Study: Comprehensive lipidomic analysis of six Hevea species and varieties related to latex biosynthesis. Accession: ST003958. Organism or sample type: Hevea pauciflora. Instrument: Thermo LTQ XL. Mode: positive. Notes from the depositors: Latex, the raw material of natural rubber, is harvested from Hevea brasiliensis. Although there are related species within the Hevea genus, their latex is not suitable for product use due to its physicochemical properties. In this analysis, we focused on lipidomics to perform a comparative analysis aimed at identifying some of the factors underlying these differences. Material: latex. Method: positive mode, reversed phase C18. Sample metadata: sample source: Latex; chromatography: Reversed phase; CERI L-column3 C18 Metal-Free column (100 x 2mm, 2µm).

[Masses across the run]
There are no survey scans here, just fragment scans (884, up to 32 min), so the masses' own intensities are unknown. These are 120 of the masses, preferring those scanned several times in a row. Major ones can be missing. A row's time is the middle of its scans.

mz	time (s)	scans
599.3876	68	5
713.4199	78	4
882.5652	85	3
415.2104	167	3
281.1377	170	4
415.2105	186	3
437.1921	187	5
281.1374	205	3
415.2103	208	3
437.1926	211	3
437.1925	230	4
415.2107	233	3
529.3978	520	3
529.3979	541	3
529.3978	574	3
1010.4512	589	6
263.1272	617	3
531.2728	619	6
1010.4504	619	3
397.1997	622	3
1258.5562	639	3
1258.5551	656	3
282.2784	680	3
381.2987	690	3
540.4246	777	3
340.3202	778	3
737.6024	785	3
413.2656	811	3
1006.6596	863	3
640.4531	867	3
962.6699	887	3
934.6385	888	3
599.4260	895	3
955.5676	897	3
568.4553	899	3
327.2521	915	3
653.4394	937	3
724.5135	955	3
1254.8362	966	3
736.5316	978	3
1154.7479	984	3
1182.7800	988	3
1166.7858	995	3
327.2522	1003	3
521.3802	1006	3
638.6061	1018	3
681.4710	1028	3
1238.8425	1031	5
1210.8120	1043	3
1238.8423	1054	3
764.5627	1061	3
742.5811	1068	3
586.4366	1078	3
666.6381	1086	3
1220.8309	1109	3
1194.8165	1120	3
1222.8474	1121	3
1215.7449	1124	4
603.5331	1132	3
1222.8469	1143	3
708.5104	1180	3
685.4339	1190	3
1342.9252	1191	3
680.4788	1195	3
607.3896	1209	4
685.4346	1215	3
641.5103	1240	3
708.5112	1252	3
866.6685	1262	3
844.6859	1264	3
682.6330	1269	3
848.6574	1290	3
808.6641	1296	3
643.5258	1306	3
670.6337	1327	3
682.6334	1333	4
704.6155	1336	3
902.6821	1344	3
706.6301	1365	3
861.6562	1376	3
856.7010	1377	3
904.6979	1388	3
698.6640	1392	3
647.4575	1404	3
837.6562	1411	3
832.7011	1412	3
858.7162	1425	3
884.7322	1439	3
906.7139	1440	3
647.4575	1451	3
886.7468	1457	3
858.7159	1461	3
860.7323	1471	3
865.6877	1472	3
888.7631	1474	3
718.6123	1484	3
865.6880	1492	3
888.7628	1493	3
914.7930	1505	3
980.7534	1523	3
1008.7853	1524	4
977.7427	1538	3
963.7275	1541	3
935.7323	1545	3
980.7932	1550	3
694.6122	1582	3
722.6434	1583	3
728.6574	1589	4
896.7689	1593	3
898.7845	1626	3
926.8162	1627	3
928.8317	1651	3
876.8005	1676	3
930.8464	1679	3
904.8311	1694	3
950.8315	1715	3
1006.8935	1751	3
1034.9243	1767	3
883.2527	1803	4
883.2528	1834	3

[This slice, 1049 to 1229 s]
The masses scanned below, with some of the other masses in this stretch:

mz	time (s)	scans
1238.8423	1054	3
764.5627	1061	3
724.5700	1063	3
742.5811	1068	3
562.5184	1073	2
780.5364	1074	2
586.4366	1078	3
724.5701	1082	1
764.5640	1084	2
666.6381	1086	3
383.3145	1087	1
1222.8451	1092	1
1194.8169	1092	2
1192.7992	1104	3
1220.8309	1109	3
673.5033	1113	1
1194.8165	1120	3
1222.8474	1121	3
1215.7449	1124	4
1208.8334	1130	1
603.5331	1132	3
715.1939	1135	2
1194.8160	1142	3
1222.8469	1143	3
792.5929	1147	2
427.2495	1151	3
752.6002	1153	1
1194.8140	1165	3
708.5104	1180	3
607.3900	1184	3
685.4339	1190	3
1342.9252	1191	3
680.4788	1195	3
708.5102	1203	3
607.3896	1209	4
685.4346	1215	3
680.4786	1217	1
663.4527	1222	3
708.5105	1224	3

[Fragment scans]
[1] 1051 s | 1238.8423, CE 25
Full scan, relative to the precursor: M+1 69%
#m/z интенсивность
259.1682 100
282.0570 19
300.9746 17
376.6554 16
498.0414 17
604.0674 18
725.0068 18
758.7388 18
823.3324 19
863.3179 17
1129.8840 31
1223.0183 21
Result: Best ion formula, uncertain: C63H113N11NaO12+. (p = 0.57)

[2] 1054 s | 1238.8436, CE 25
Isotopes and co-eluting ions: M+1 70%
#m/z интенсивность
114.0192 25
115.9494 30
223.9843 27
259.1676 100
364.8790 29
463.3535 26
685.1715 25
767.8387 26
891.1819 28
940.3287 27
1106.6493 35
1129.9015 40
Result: Likely formula C63H113N11O12 ([M+Na]+, ion C63H113N11NaO12+). Some main peaks are unassigned, so the spectrum may be mixed.

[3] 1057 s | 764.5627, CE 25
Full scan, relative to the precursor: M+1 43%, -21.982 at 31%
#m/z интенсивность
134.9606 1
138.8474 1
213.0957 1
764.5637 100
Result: Best ion formula, uncertain: C42H79NNaO9+. Another ion of the same compound would help confirm this.

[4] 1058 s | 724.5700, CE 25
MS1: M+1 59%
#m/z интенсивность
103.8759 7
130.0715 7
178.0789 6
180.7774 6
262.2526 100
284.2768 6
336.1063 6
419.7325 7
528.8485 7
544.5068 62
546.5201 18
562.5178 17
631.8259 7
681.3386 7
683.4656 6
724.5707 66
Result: Neutral losses: C6H12O6 to 544.5068. Fragment formulas: 562.5178 C36H68NO3+, 546.5201 C36H68NO2+, 544.5068 C36H66NO2+, 262.2526 C18H32N+. Tentatively the lipid HexCer 36:3;O2 (C42H77NO8, [M+H]+). (p = 0.60)

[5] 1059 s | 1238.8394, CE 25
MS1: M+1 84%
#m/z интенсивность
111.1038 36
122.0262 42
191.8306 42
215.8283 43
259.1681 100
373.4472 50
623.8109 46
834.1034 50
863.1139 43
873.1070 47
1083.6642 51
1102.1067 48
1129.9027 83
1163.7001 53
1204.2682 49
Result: Best ion formula, uncertain: C63H113N11NaO12+. A better scan would help confirm this. Some main peaks are unassigned, so the spectrum may be mixed.

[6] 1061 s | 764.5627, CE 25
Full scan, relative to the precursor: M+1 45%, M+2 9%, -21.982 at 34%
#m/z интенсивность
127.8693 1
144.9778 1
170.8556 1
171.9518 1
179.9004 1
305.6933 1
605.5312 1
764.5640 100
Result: Best ion formula, uncertain: C42H79NNaO9+. Another ion of the same compound would help confirm this.

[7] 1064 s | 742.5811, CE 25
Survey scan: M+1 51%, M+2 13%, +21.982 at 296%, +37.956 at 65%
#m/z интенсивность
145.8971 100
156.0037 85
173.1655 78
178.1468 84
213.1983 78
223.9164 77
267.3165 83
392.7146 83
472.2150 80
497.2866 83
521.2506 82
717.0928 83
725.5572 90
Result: Best ion formula, uncertain: C42H80NO9+. Another ion of the same compound would help confirm this. Some main peaks are unassigned, so the spectrum may be mixed.

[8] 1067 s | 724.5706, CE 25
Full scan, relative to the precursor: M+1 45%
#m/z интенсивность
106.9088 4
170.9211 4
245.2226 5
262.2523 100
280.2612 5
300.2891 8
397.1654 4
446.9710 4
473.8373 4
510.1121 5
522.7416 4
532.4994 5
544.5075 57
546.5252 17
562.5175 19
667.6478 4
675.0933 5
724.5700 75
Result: Neutral losses: C6H10O5 to 562.5175. Assigned product ions: 562.5175 C36H68NO3+, 544.5075 C36H66NO2+, 300.2891 C18H38NO2+, 262.2523 C18H32N+. Tentatively the lipid HexCer 36:3;O2 (C42H77NO8, [M+H]+). (p = 0.62)

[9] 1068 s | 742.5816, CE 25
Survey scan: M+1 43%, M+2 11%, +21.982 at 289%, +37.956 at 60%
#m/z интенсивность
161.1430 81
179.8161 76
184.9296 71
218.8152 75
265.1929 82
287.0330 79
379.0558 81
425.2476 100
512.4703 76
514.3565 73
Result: Ion formula C42H80NO9+; adduct and structure open. Another ion of the same compound would help confirm this. Some main peaks are unassigned, so the spectrum may be mixed.

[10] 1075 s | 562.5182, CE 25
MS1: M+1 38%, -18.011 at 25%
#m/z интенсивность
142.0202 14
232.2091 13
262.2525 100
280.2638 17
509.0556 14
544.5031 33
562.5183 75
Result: Likely formula C36H67NO3 ([M+H]+, ion C36H68NO3+). A better scan would help confirm this. (p = 0.79)

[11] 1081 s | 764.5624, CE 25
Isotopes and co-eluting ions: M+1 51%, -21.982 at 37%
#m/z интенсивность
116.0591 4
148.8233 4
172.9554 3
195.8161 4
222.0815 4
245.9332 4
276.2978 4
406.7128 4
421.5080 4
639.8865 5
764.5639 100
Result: Best ion formula, uncertain: C42H79NNaO9+. Another ion of the same compound would help confirm this.

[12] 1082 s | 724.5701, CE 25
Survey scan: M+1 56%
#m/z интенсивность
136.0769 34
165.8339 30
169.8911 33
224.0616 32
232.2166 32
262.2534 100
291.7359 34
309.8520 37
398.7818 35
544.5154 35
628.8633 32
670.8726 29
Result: Best ion formula, uncertain: C42H78NO8+.

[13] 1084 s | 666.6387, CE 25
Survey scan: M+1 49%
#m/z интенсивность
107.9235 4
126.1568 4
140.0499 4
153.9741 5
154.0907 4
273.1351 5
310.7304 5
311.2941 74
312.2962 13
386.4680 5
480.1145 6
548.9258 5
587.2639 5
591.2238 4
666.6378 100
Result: Best ion formula, uncertain: C42H84NO4+.

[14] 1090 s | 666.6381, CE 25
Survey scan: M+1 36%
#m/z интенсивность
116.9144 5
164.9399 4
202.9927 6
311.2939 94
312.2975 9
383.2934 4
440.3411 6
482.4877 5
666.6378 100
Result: Best ion formula, uncertain: C42H84NO4+. (p = 0.82).
Ranked candidates for C42H84NO4 [M]+:
  dimethylbis[2-(octadecanoyloxy)ethyl]azanium, CCCCCCCCCCCCCCCCCC(=O)OCC[N+](C)(C)CCOC(=O)CCCCCCCCCCCCCCCCC (0.17)
  not listed (0.83)

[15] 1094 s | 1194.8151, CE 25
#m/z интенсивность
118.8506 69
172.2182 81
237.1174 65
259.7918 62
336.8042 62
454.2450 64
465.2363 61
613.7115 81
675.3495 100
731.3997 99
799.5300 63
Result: Best ion formula, uncertain: C73H112NO12+. Some main peaks are unassigned, so the spectrum may be mixed.

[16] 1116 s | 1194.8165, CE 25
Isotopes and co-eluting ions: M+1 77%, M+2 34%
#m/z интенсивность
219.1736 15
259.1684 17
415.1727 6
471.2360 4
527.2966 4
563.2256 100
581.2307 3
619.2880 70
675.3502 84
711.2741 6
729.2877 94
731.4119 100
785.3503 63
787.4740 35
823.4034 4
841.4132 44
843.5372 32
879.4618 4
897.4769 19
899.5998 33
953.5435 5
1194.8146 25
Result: Fragment formulas: 731.4119 C44H59O9+, 729.2877 C41H45O12+. [M+NH4]+ of C73H108O12: Antioxidant 1010, CC(C)(C)c1cc(CCC(=O)OCC(COC(=O)CCc2cc(C(C)(C)C)c(O)c(C(C)(C)C)c2)(COC(=O)CCc2cc(C(C)(C)C)c(O)c(C(C)(C)C)c2)COC(=O)CCc2cc(C(C)(C)C)c(O)c(C(C)(C)C)c2)cc(C(C)(C)C)c1O. (p = 0.94)

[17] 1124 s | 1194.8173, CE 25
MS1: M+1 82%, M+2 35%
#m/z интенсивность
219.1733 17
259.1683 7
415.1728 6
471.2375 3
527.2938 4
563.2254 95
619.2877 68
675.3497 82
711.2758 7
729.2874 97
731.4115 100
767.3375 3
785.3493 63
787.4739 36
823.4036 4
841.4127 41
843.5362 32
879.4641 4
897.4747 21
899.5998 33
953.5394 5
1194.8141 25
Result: Fragments: 731.4115 C44H59O9+, 729.2874 C41H45O12+, 675.3497 C40H51O9+. [M+NH4]+ of C73H108O12: Antioxidant 1010, CC(C)(C)c1cc(CCC(=O)OCC(COC(=O)CCc2cc(C(C)(C)C)c(O)c(C(C)(C)C)c2)(COC(=O)CCc2cc(C(C)(C)C)c(O)c(C(C)(C)C)c2)COC(=O)CCc2cc(C(C)(C)C)c(O)c(C(C)(C)C)c2)cc(C(C)(C)C)c1O. (p = 0.94)

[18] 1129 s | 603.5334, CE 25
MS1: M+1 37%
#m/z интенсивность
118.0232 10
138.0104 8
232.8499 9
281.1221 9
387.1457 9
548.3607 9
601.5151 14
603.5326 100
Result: Best ion formula, uncertain: C39H71O4+.

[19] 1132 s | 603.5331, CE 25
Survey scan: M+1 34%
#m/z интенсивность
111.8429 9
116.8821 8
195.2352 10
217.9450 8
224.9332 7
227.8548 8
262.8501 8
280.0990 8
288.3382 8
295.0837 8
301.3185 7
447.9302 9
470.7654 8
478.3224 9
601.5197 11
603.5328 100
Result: Reads as inorganic or metal-containing ion. (p = 0.65)

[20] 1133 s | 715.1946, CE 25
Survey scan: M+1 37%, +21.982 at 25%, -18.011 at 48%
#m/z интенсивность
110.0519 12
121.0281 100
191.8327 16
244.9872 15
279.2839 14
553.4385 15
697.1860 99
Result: Ranked ion formulas (unconfirmed): C31H37F2N2O13S+, score 0.87; C33H35N2O16+, score 0.13. Top candidate: [M+H]+ of C31H36F2N2O13S. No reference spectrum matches.

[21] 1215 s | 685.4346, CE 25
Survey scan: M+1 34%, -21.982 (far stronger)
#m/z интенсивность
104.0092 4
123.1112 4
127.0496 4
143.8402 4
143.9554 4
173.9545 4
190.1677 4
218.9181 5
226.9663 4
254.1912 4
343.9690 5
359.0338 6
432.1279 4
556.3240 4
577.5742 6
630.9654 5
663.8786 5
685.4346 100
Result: Ion formula C42H63NaO4P+; adduct and structure open. Another ion of the same compound would help confirm this.

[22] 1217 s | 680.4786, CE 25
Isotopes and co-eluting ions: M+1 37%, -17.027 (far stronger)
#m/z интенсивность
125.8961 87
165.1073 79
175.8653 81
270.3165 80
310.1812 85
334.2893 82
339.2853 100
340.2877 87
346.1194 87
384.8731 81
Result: Ion formula C42H67NO4P+; adduct and structure open. Another ion of the same compound would help confirm this. Some main peaks are unassigned, so the spectrum may be mixed.

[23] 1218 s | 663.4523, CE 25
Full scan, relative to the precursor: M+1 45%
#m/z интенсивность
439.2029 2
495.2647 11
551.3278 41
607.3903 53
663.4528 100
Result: [M+H]+ of C42H63O4P, probably Tris(2,4-di-tert-butylphenyl)phosphate, CC(C)(C)c1ccc(OP(=O)(Oc2ccc(C(C)(C)C)cc2C(C)(C)C)Oc2ccc(C(C)(C)C)cc2C(C)(C)C)c(C(C)(C)C)c1.

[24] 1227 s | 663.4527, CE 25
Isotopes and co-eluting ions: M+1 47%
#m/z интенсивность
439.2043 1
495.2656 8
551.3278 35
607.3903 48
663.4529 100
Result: [M+H]+ of C42H63O4P, probably Tris(2,4-di-tert-butylphenyl)phosphate, CC(C)(C)c1ccc(OP(=O)(Oc2ccc(C(C)(C)C)cc2C(C)(C)C)Oc2ccc(C(C)(C)C)cc2C(C)(C)C)c(C(C)(C)C)c1.

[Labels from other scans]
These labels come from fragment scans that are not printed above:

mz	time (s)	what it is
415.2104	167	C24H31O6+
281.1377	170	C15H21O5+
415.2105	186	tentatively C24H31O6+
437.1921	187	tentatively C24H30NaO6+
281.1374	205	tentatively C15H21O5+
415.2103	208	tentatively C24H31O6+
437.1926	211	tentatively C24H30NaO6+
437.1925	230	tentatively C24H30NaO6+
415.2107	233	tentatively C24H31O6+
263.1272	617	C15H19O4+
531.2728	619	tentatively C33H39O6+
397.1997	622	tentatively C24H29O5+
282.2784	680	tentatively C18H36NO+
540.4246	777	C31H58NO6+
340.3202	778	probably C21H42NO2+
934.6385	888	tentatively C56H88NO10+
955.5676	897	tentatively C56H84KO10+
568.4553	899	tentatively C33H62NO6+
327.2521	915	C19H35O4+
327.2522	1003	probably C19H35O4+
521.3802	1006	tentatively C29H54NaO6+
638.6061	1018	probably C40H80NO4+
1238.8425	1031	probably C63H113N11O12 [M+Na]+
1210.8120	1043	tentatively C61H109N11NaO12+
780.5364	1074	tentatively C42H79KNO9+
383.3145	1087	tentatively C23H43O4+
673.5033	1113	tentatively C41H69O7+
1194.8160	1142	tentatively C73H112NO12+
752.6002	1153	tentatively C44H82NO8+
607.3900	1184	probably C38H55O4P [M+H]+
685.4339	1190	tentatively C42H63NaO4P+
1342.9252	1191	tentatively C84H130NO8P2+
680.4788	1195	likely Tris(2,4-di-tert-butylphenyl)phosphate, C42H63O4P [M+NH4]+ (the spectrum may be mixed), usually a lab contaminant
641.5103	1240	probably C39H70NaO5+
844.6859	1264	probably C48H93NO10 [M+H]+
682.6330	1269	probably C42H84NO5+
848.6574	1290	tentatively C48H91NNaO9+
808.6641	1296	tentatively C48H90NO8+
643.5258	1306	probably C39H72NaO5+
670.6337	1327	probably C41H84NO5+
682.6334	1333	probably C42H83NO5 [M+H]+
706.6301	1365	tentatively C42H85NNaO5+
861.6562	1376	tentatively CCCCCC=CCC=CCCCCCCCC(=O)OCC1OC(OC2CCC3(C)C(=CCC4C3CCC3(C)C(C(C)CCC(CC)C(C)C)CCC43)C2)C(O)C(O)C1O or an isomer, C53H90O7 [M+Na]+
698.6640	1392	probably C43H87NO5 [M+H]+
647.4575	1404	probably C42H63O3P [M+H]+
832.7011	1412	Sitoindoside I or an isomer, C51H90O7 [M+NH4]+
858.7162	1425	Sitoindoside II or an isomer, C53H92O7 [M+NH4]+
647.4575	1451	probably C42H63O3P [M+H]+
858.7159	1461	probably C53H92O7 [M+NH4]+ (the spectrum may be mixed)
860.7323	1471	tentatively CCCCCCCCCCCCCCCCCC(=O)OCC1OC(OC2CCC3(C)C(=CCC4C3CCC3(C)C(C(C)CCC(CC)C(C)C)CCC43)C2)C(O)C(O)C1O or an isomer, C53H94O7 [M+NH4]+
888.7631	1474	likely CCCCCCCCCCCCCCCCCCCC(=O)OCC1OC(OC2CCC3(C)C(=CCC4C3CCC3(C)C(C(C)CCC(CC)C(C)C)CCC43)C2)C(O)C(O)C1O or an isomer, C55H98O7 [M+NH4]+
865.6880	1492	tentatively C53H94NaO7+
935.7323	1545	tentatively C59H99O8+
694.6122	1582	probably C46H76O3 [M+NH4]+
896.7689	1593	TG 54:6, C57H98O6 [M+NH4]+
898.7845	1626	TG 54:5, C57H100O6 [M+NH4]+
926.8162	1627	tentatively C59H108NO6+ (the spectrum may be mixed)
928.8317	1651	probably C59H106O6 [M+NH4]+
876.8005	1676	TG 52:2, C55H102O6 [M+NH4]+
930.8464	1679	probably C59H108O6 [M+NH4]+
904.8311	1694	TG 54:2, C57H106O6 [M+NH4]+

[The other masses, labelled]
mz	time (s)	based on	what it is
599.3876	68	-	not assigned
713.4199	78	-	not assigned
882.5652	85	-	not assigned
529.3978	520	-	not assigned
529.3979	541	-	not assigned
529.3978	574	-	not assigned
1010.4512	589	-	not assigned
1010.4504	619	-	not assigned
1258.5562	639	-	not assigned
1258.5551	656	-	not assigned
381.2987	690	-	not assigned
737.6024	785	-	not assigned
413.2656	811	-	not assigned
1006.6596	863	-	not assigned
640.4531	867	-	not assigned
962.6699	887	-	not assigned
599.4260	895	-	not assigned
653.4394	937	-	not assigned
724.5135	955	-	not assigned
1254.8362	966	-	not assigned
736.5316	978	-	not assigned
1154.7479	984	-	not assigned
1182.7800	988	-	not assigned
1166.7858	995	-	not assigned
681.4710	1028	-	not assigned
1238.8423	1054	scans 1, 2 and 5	probably C63H113N11O12 [M+Na]+ (the spectrum may be mixed)
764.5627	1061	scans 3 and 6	tentatively C42H79NNaO9+
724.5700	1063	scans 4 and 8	tentatively HexCer 36:3;O2, C42H77NO8 [M+H]+
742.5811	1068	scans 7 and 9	tentatively C42H80NO9+ (the spectrum may be mixed)
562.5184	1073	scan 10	probably C36H67NO3 [M+H]+
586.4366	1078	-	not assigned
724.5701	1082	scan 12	tentatively C42H78NO8+
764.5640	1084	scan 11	tentatively C42H79NNaO9+
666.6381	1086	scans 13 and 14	tentatively C42H84NO4+
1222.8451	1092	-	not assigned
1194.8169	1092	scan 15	tentatively C73H112NO12+ (the spectrum may be mixed)
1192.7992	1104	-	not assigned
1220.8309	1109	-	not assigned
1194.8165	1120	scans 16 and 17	Antioxidant 1010, C73H108O12 [M+NH4]+, usually a lab contaminant
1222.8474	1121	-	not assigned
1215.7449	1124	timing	probably [M+K]+ of the molecule that gives 1194.8165 (Antioxidant 1010), usually a lab contaminant
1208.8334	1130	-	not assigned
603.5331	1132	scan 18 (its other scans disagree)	tentatively C39H71O4+
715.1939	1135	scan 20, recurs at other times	not assigned (perhaps background, or a peak's tail)
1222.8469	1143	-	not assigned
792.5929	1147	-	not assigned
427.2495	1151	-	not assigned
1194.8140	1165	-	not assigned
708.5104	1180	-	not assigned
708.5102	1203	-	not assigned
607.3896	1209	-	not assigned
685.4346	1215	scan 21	probably C42H63NaO4P+
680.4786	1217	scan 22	probably C42H67NO4P+ (the spectrum may be mixed)
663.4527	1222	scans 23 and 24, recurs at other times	likely Tris(2,4-di-tert-butylphenyl)phosphate, C42H63O4P [M+H]+, usually a lab contaminant (perhaps background, or a peak's tail)
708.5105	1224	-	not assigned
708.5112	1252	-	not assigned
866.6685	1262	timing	probably [M+Na]+ of the molecule that gives 844.6859 (C48H93NO10)
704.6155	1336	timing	probably [M+Na]+ of the molecule that gives 682.6334 (C42H83NO5)
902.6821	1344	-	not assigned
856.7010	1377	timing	probably [M+NH4]+ of the molecule that gives 861.6562 (C53H90O7)
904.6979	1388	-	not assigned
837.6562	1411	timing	probably [M+Na]+ of the molecule that gives 832.7011 (Sitoindoside I or an isomer)
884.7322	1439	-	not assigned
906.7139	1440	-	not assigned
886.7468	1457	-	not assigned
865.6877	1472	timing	probably [M+Na]+ of the molecule that gives 860.7323 (C53H94O7)
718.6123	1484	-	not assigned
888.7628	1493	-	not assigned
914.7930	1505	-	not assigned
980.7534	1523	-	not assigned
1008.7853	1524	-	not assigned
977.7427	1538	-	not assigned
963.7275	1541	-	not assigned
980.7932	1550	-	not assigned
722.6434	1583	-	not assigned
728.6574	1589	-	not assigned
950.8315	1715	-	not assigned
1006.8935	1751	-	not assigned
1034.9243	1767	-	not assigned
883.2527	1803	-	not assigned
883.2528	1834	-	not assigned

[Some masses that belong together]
- At 1120 s, 2 masses probably come from one molecule, Antioxidant 1010 (C73H108O12), usually a lab contaminant: 1194.8165 [M+NH4]+ and 1215.7449 [M+K]+.
- At 1264 s, 2 masses probably come from one molecule, C48H93NO10: 844.6859 [M+H]+ and 866.6685 [M+Na]+.
- At 1333 s, 2 masses probably come from one molecule, C42H83NO5: 682.6334 [M+H]+ and 704.6155 [M+Na]+.
- At 1376 s, 2 masses probably come from one molecule, tentatively CCCCCC=CCC=CCCCCCCCC(=O)OCC1OC(OC2CCC3(C)C(=CCC4C3CCC3(C)C(C(C)CCC(CC)C(C)C)CCC43)C2)C(O)C(O)C1O or an isomer (C53H90O7): 861.6562 [M+Na]+ and 856.7010 [M+NH4]+.
- At 1412 s, 2 masses probably come from one molecule, Sitoindoside I or an isomer (C51H90O7): 832.7011 [M+NH4]+ and 837.6562 [M+Na]+.
- At 1471 s, 2 masses probably come from one molecule, tentatively CCCCCCCCCCCCCCCCCC(=O)OCC1OC(OC2CCC3(C)C(=CCC4C3CCC3(C)C(C(C)CCC(CC)C(C)C)CCC43)C2)C(O)C(O)C1O or an isomer (C53H94O7): 860.7323 [M+NH4]+ and 865.6877 [M+Na]+.